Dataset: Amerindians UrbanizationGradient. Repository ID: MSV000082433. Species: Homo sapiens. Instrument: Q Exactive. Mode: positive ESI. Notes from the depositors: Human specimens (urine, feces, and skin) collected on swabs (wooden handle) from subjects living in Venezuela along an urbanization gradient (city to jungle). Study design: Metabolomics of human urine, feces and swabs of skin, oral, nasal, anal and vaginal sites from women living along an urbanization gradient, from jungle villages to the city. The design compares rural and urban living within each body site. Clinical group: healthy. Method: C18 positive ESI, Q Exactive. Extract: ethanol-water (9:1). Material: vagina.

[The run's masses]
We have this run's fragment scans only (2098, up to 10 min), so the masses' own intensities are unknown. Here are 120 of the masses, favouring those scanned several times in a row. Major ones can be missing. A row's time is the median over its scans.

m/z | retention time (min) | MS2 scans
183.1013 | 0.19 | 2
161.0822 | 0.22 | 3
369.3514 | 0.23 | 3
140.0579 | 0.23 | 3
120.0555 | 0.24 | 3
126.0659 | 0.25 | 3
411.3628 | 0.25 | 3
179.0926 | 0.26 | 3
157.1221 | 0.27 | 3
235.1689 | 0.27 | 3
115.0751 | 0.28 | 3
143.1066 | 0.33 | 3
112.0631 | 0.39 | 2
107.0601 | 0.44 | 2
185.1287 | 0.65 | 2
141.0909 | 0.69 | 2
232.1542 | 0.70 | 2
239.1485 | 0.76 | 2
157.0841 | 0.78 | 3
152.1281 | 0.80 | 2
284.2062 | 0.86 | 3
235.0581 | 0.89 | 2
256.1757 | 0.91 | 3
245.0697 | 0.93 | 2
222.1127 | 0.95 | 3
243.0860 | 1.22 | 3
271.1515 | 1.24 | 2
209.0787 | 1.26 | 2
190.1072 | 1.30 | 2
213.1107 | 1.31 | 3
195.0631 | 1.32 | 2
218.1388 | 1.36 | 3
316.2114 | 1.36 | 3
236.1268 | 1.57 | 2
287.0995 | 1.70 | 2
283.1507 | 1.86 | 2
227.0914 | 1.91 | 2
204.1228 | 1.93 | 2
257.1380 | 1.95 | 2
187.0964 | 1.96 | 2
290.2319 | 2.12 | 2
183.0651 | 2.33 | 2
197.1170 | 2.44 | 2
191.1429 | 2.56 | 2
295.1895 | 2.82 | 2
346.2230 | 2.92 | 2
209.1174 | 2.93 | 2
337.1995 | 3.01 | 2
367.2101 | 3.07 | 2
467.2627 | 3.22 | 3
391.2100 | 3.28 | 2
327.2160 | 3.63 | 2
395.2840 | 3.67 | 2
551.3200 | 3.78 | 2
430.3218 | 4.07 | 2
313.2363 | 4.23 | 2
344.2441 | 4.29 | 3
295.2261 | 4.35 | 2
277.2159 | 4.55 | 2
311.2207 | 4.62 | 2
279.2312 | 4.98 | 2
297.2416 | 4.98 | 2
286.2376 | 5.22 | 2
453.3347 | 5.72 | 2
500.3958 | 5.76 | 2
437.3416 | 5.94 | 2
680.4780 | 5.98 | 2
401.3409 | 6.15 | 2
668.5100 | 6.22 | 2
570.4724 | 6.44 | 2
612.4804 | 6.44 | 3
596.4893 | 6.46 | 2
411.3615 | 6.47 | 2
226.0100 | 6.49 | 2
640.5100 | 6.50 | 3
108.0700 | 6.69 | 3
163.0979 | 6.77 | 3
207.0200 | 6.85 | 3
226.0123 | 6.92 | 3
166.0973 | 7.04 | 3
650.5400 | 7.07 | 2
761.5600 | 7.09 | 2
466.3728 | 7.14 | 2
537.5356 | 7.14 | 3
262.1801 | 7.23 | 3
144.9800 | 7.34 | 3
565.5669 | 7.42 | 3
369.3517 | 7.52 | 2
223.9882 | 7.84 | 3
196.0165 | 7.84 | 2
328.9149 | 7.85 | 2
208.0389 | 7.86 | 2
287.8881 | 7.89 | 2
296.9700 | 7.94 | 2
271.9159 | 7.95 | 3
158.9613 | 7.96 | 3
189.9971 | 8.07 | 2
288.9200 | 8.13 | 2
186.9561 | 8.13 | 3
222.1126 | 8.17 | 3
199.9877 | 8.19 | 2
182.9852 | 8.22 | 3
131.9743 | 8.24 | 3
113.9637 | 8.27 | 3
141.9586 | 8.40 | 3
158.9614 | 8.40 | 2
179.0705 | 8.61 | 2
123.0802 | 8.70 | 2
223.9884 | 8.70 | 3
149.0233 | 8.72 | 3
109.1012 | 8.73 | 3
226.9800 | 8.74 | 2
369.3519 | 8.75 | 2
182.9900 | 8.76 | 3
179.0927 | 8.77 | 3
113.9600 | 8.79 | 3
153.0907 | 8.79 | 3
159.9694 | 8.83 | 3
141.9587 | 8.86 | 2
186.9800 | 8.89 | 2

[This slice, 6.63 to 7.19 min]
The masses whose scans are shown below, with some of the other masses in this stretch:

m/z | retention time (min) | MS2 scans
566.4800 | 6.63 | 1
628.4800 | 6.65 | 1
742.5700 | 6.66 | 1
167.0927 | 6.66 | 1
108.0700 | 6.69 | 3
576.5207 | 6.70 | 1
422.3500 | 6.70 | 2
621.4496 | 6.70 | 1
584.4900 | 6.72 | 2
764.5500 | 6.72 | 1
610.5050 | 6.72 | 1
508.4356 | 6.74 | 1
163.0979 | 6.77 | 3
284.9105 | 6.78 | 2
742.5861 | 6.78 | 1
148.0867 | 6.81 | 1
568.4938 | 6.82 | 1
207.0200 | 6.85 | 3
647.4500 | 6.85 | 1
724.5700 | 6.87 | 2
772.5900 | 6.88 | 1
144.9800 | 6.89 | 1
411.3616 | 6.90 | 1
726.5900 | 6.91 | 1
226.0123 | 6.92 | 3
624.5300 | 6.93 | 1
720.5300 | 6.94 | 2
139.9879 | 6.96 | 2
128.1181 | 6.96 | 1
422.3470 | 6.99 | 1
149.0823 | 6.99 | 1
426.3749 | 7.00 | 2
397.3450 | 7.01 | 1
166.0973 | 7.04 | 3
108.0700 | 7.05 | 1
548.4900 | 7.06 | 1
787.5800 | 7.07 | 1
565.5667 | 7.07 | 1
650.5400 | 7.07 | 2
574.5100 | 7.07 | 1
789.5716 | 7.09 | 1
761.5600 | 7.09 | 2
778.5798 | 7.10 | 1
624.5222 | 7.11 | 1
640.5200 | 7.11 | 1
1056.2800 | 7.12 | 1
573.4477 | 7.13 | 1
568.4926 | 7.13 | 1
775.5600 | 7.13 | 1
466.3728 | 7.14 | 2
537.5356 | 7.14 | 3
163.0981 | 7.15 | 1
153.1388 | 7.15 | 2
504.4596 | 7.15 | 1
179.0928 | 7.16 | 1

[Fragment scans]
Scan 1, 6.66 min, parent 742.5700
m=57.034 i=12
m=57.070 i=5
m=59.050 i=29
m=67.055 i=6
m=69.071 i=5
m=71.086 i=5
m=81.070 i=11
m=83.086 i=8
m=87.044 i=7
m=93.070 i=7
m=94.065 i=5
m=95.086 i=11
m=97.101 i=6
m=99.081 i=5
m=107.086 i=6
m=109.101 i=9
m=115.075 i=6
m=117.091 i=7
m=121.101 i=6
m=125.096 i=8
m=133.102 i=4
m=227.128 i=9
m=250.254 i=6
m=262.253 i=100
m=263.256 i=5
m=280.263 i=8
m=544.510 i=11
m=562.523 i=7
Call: A weak lead: PC O-34:3, C42H80NO7P, [M+H]+. A better scan would help confirm this. Estimated probability 0.62.
Assigned peaks: 562.523 = C36H68NO3+; 544.510 = C36H66NO2+; 280.263 = C18H34NO+; 262.253 = C18H32N+; 250.254 = C17H32N+; 227.128 = C12H19O4+; 117.091 = C6H13O2+; 115.075 = C6H11O2+; 109.101 = C8H13+; 107.086 = C8H11+; 99.081 = C6H11O+; 97.101 = C7H13+; 95.086 = C7H11+; 94.065 = C6H8N+; 93.070 = C7H9+; 87.044 = C4H7O2+; 83.086 = C6H11+; 81.070 = C6H9+; 71.086 = C5H11+; 69.071 = C5H9+; 67.055 = C5H7+; 59.050 = C3H7O+; 57.070 = C4H9+; 57.034 = C3H5O+

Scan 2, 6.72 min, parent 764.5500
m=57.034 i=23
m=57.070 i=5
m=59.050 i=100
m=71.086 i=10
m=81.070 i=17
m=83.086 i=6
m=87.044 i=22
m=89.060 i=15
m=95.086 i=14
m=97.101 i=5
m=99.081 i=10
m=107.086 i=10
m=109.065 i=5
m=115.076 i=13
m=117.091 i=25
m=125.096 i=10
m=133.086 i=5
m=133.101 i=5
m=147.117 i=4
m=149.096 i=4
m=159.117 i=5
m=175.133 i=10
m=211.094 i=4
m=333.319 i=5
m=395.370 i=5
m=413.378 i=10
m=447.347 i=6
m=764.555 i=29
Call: Appears at about the same time as scan 1, and the two masses fit one molecule, C42H80NO7P, as [M+H]+ there and [M+Na]+ here. Without that clue: Low-mass fragments fit 159.117 C12H15+, 107.086 C8H11+, 95.086 C7H11+, 89.060 C4H9O2+, 87.044 C4H7O2+, 83.086 C6H11+, 81.070 C6H9+, 71.086 C5H11+, 59.050 C3H7O+, 57.034 C3H5O+.

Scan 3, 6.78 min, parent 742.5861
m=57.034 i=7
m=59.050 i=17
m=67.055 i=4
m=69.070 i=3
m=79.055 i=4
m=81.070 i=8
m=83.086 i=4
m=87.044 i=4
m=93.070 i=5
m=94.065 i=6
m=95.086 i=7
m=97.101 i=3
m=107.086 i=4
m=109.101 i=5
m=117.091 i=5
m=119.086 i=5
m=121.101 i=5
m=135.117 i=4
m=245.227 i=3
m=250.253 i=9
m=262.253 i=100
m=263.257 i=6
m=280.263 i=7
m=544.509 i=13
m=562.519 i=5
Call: Lipid HexCer 36:2;O3 (C42H79NO9, [M+H]+); chains and positions are not fixed. Estimated probability 0.94.
Assigned peaks: 562.519 = C36H68NO3+; 544.509 = C36H66NO2+; 280.263 = C18H34NO+; 262.253 = C18H32N+; 250.253 = C17H32N+; 119.086 = C9H11+; 117.091 = C6H13O2+; 109.101 = C8H13+; 107.086 = C8H11+; 95.086 = C7H11+; 94.065 = C6H8N+; 93.070 = C7H9+; 83.086 = C6H11+; 81.070 = C6H9+; 67.055 = C5H7+; 59.050 = C3H7O+; 57.034 = C3H5O+

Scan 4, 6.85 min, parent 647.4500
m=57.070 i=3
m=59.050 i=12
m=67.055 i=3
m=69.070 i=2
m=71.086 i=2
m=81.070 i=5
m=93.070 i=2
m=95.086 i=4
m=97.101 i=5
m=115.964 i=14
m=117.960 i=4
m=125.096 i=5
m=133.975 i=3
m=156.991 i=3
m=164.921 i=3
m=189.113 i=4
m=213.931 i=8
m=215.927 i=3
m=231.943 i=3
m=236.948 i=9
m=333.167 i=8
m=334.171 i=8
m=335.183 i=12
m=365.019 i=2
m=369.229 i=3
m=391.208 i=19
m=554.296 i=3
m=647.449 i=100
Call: Ion C36H64NaO8+, likely [M+Na]+ of C36H64O8; structure open. Estimated probability 0.92.
Assigned peaks: 647.449 = C36H64NaO8+ (precursor); 391.208 = C20H32NaO6+; 369.229 = C20H33O6+; 335.183 = C17H28NaO5+; 333.167 = C17H26NaO5+; 189.113 = C9H17O4+; 97.101 = C7H13+; 95.086 = C7H11+; 93.070 = C7H9+; 81.070 = C6H9+; 71.086 = C5H11+; 69.070 = C5H9+; 67.055 = C5H7+; 59.050 = C3H7O+; 57.070 = C4H9+

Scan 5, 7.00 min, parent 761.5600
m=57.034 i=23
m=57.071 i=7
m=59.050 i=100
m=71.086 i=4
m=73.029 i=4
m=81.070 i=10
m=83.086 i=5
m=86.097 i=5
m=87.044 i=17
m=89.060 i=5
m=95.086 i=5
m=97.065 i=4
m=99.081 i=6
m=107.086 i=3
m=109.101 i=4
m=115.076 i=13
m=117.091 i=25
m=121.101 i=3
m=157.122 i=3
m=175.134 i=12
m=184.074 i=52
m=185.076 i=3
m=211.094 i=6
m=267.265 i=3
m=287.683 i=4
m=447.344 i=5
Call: Low-mass fragments fit 89.060 C4H9O2+, 87.044 C4H7O2+, 86.097 C5H12N+, 83.086 C6H11+, 81.070 C6H9+, 59.050 C3H7O+, 57.071 C4H9+, 57.034 C3H5O+.

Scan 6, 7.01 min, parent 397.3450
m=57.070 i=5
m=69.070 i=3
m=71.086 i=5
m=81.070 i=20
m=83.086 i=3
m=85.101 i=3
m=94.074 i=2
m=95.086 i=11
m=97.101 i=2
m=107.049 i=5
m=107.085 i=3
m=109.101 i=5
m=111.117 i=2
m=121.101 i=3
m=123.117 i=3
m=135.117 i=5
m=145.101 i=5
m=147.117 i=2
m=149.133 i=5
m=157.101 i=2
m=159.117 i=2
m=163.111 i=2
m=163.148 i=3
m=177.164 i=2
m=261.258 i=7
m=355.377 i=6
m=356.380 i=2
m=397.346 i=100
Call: Ion C28H45O+, likely [M+H]+ of C28H44O; structure open. Estimated probability 0.74. Likely class: Steroids and steroid derivatives.
Assigned peaks: 397.346 = C28H45O+ (precursor); 261.258 = C19H33+; 177.164 = C13H21+; 163.148 = C12H19+; 163.111 = C11H15O+; 159.117 = C12H15+; 157.101 = C12H13+; 149.133 = C11H17+; 147.117 = C11H15+; 145.101 = C11H13+; 135.117 = C10H15+; 123.117 = C9H15+; 111.117 = C8H15+; 109.101 = C8H13+; 107.085 = C8H11+; 107.049 = C7H7O+; 97.101 = C7H13+; 95.086 = C7H11+; 85.101 = C6H13+; 83.086 = C6H11+; 81.070 = C6H9+; 71.086 = C5H11+; 69.070 = C5H9+; 57.070 = C4H9+
Ranked candidates for C28H44O [M+H]+: campesta-3,5-dien-7-one, CC(C)C(C)CCC(C)C1CCC2C3C(=O)C=C4C=CCCC4(C)C3CCC12C, p=0.10; other, p=0.90

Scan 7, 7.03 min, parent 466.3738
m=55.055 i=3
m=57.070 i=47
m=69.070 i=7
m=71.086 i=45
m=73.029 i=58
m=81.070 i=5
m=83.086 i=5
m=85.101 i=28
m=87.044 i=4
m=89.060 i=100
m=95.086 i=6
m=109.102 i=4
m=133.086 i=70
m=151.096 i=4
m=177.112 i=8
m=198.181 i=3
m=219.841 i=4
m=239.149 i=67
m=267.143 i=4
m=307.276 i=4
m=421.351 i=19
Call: Ion C24H52NO7+, likely [M+NH4]+ of C24H48O7; structure open. Estimated probability 0.90. Likely class: Carboxylic acids and derivatives.
Assigned peaks: 421.351 = C23H49O6+; 267.143 = C11H23O7+; 239.149 = C10H23O6+; 151.096 = C6H15O4+; 95.086 = C7H11+; 87.044 = C4H7O2+; 85.101 = C6H13+; 83.086 = C6H11+; 81.070 = C6H9+; 73.029 = C3H5O2+; 71.086 = C5H11+; 69.070 = C5H9+; 57.070 = C4H9+
Ranked candidates for C24H48O7 [M+NH4]+: CCCCCCCCCCCCCC(=O)OCCOCCOCCOCCOCCO, p=0.07; CCCCCCCCCCCCCOCCOCCOCCOCCOCCOC=O (in silico), p=0.07; CCCCCCCCCCCCOCCOCCOCCOCCOCCOC(C)=O, p=0.04; other, p=0.82

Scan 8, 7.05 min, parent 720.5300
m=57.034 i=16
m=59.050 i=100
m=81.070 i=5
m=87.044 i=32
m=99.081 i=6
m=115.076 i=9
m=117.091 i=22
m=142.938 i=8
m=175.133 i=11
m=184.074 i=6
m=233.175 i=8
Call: Candidate ion formulas, none certain: C42H75NO6P+, score 0.35. Low-mass fragments fit 87.044 C4H7O2+, 81.070 C6H9+, 59.050 C3H7O+, 57.034 C3H5O+.

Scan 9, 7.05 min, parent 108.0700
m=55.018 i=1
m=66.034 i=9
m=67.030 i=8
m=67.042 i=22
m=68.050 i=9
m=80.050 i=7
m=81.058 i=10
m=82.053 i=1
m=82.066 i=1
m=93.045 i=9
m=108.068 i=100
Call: Low-mass fragments fit 93.045 C5H5N2+, 80.050 C5H6N+, 68.050 C4H6N+, 67.030 C3H3N2+, 66.034 C4H4N+.

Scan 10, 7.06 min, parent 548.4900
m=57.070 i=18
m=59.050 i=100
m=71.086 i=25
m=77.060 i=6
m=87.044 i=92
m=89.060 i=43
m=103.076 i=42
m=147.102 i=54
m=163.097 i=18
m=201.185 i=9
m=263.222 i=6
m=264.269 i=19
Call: Candidate ion formulas, none certain: C31H66NO6+, score 0.22. Low-mass fragments fit 89.060 C4H9O2+, 87.044 C4H7O2+, 77.060 C3H9O2+, 71.086 C5H11+, 59.050 C3H7O+, 57.070 C4H9+.

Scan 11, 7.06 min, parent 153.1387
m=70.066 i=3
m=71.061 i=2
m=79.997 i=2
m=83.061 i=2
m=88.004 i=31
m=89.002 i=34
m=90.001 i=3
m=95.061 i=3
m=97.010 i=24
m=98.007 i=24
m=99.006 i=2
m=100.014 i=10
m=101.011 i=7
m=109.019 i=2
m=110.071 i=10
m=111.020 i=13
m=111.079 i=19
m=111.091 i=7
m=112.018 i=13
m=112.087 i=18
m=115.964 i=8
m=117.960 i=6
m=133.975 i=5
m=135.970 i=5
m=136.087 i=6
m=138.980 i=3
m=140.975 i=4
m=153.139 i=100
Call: The ion is C9H17N2+. This ion alone may not settle the call. Some main peaks are unassigned, so the spectrum may be mixed.

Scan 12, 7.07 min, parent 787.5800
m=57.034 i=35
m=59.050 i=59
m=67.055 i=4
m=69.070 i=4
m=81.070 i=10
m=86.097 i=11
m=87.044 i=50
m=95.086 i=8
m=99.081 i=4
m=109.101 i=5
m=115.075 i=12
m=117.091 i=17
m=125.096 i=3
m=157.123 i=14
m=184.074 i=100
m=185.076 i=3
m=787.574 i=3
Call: Low-mass fragments fit 157.123 C9H17O2+, 109.101 C8H13+, 95.086 C7H11+, 87.044 C4H7O2+, 86.097 C5H12N+, 81.070 C6H9+, 59.050 C3H7O+, 57.034 C3H5O+.

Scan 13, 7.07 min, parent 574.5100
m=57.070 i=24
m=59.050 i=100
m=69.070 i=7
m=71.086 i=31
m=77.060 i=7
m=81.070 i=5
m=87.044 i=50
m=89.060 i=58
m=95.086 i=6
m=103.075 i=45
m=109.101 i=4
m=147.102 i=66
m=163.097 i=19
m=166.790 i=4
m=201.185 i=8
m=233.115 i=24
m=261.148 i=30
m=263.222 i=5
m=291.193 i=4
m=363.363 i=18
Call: Low-mass fragments fit 95.086 C7H11+, 89.060 C4H9O2+, 87.044 C4H7O2+, 81.070 C6H9+, 77.060 C3H9O2+, 71.086 C5H11+, 69.070 C5H9+, 59.050 C3H7O+, 57.070 C4H9+.

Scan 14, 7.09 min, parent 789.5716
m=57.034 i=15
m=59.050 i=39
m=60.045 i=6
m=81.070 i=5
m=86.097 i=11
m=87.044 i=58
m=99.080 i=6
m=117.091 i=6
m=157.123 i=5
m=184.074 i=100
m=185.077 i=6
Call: Low-mass fragments fit 87.044 C4H7O2+, 86.097 C5H12N+, 60.045 C2H6NO+, 59.050 C3H7O+, 57.034 C3H5O+.

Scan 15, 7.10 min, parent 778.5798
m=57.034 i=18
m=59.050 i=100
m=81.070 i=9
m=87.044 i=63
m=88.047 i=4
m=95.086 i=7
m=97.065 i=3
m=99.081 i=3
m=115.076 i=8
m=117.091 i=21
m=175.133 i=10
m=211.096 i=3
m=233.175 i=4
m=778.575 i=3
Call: Low-mass fragments fit 115.076 C6H11O2+, 95.086 C7H11+, 87.044 C4H7O2+, 81.070 C6H9+, 59.050 C3H7O+, 57.034 C3H5O+.

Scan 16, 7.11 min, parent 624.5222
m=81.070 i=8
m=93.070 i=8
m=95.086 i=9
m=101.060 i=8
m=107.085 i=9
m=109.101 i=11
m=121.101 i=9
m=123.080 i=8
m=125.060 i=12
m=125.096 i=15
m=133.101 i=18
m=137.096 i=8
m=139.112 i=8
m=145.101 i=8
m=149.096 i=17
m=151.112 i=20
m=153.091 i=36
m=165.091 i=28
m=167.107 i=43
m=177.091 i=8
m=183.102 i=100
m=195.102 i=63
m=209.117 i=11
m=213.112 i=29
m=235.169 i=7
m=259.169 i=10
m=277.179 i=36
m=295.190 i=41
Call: Ion formula probably C37H70NO6+. Estimated probability 0.52.
Assigned peaks: 295.190 = C17H27O4+; 277.179 = C17H25O3+; 259.169 = C17H23O2+; 235.169 = C15H23O2+; 213.112 = C11H17O4+; 209.117 = C12H17O3+; 195.102 = C11H15O3+; 183.102 = C10H15O3+; 177.091 = C11H13O2+; 167.107 = C10H15O2+; 165.091 = C10H13O2+; 153.091 = C9H13O2+; 151.112 = C10H15O+; 149.096 = C10H13O+; 145.101 = C11H13+; 139.112 = C9H15O+; 137.096 = C9H13O+; 125.060 = C7H9O2+; 109.101 = C8H13+; 107.085 = C8H11+; 101.060 = C5H9O2+; 95.086 = C7H11+; 93.070 = C7H9+; 81.070 = C6H9+

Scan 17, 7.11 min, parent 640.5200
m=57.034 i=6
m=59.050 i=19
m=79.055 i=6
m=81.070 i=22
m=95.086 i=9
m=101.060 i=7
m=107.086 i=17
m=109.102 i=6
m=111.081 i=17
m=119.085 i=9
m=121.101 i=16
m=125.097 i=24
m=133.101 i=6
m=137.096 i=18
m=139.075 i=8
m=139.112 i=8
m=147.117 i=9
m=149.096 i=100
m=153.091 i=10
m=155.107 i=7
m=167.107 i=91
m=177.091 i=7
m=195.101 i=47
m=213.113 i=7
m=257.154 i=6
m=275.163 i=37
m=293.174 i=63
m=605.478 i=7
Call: Low-mass fragments fit 147.117 C11H15+, 139.112 C9H15O+, 119.085 C9H11+, 109.102 C8H13+, 107.086 C8H11+, 95.086 C7H11+, 81.070 C6H9+, 79.055 C6H7+, 59.050 C3H7O+, 57.034 C3H5O+.

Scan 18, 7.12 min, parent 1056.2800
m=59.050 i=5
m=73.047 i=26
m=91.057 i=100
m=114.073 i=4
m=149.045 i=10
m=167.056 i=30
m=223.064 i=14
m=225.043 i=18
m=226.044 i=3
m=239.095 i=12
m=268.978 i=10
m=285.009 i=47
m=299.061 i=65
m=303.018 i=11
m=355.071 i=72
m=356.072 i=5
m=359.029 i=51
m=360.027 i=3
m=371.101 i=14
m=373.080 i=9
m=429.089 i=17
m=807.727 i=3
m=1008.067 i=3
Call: Reads as siloxane background ion. Estimated probability 0.95.

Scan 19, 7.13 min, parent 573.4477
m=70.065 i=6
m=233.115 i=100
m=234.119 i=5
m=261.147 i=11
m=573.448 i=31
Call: Ion formula probably C34H62NaO5+. This ion alone may not settle the call. Estimated probability 0.68.
Assigned peaks: 573.448 = C34H62NaO5+ (precursor); 261.147 = C14H22NaO3+; 233.115 = C12H18NaO3+

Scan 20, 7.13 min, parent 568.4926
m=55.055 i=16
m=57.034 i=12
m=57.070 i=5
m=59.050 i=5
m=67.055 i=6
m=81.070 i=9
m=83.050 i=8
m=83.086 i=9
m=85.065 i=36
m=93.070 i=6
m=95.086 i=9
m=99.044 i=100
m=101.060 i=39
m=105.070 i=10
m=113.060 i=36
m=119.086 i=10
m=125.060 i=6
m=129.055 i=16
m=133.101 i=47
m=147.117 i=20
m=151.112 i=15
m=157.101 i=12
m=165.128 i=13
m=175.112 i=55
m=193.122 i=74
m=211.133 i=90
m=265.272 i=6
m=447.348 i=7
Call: The ion is C34H66NO5+. Estimated probability 0.91. Likely class: Carboxylic acids and derivatives. A better scan would help confirm this.
Assigned peaks: 211.133 = C12H19O3+; 193.122 = C12H17O2+; 175.112 = C12H15O+; 165.128 = C11H17O+; 157.101 = C12H13+; 151.112 = C10H15O+; 147.117 = C11H15+; 129.055 = C6H9O3+; 125.060 = C7H9O2+; 119.086 = C9H11+; 113.060 = C6H9O2+; 105.070 = C8H9+; 101.060 = C5H9O2+; 99.044 = C5H7O2+; 95.086 = C7H11+; 93.070 = C7H9+; 85.065 = C5H9O+; 83.086 = C6H11+; 83.050 = C5H7O+; 81.070 = C6H9+; 67.055 = C5H7+; 59.050 = C3H7O+; 57.070 = C4H9+; 57.034 = C3H5O+; 55.055 = C4H7+

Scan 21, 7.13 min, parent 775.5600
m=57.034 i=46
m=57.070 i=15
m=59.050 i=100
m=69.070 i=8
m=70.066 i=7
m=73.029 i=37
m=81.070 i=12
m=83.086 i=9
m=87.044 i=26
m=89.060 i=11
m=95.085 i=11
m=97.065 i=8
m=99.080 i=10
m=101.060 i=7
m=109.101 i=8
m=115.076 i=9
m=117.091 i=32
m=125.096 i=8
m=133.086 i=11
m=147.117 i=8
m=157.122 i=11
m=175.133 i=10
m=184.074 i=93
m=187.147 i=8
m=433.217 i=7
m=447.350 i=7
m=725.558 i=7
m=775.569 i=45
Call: Low-mass fragments fit 147.117 C11H15+, 115.076 C6H11O2+, 109.101 C8H13+, 101.060 C5H9O2+, 95.085 C7H11+, 89.060 C4H9O2+, 87.044 C4H7O2+, 83.086 C6H11+, 81.070 C6H9+, 73.029 C3H5O2+, 70.066 C4H8N+, 69.070 C5H9+, 59.050 C3H7O+, 57.070 C4H9+, 57.034 C3H5O+.

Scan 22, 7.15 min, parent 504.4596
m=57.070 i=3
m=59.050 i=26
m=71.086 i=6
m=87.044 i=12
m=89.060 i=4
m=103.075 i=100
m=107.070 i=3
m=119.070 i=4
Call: Candidate ion formulas, none certain: C29H62NO5+, score 0.53. If right, neutral C29H58O5, [M+NH4]+. Assuming C29H62NO5+: peaks explained: 103.075 C5H11O2+, 87.044 C4H7O2+, 71.086 C5H11+, 59.050 C3H7O+.

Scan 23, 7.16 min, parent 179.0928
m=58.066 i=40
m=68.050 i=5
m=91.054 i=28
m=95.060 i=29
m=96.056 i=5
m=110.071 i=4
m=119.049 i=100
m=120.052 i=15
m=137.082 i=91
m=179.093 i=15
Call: The ion is C8H11N4O+. Estimated probability 0.99.
Assigned peaks: 179.093 = C8H11N4O+ (precursor); 137.082 = C6H9N4+; 96.056 = C4H6N3+; 95.060 = C5H7N2+; 68.050 = C4H6N+; 58.066 = C3H8N+

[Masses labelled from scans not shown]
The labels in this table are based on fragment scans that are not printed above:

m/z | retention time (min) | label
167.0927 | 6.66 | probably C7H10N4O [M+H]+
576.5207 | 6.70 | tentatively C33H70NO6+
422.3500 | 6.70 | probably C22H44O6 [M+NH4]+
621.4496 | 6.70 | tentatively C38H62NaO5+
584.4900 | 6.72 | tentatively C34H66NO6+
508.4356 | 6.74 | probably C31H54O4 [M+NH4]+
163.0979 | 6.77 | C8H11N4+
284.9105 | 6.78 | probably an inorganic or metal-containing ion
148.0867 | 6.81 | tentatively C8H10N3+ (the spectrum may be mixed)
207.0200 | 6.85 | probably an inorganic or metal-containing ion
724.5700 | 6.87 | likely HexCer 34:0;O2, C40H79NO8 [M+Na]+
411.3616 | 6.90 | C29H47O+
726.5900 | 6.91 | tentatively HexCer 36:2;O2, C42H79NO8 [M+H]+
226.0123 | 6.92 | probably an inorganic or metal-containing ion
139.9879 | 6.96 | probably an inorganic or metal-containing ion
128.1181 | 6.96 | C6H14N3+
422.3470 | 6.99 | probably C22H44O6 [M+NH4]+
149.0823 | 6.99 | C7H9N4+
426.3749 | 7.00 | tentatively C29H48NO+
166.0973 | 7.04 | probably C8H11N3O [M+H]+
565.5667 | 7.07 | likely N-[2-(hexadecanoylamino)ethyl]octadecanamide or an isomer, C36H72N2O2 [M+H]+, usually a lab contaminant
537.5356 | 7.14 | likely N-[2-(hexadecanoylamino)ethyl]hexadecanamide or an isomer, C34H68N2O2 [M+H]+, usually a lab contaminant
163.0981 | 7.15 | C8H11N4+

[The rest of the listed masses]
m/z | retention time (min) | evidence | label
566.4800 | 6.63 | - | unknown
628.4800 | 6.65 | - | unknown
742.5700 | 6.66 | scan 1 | tentatively PC O-34:3, C42H80NO7P [M+H]+
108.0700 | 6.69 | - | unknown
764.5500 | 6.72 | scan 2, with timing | probably [M+Na]+ of the molecule that gives 742.5700 (tentatively PC O-34:3)
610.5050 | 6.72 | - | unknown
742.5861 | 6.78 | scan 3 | HexCer 36:2;O3, C42H79NO9 [M+H]+
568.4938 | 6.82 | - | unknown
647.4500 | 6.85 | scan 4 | probably C36H64O8 [M+Na]+
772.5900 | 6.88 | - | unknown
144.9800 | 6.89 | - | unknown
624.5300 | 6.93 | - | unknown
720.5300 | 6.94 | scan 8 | unknown
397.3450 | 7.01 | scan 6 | probably C28H44O [M+H]+
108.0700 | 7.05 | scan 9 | unknown
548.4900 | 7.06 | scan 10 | unknown
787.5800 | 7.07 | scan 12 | unknown
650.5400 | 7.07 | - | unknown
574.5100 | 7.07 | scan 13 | unknown
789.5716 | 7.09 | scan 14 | unknown
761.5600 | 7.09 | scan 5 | unknown
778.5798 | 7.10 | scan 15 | unknown
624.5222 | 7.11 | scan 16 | tentatively C37H70NO6+
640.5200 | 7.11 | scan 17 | unknown
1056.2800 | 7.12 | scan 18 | probably a siloxane background ion
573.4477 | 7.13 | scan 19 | tentatively C34H62NaO5+
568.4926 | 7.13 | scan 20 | probably C34H66NO5+
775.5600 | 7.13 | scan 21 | unknown
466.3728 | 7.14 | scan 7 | probably C24H48O7 [M+NH4]+
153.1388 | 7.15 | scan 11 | probably C9H17N2+ (the spectrum may be mixed)
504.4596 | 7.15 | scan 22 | unknown
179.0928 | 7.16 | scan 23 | C8H11N4O+

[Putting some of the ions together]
- At 6.66 min, 2 masses probably come from one molecule, tentatively PC O-34:3 (C42H80NO7P): 742.5700 [M+H]+ and 764.5500 [M+Na]+.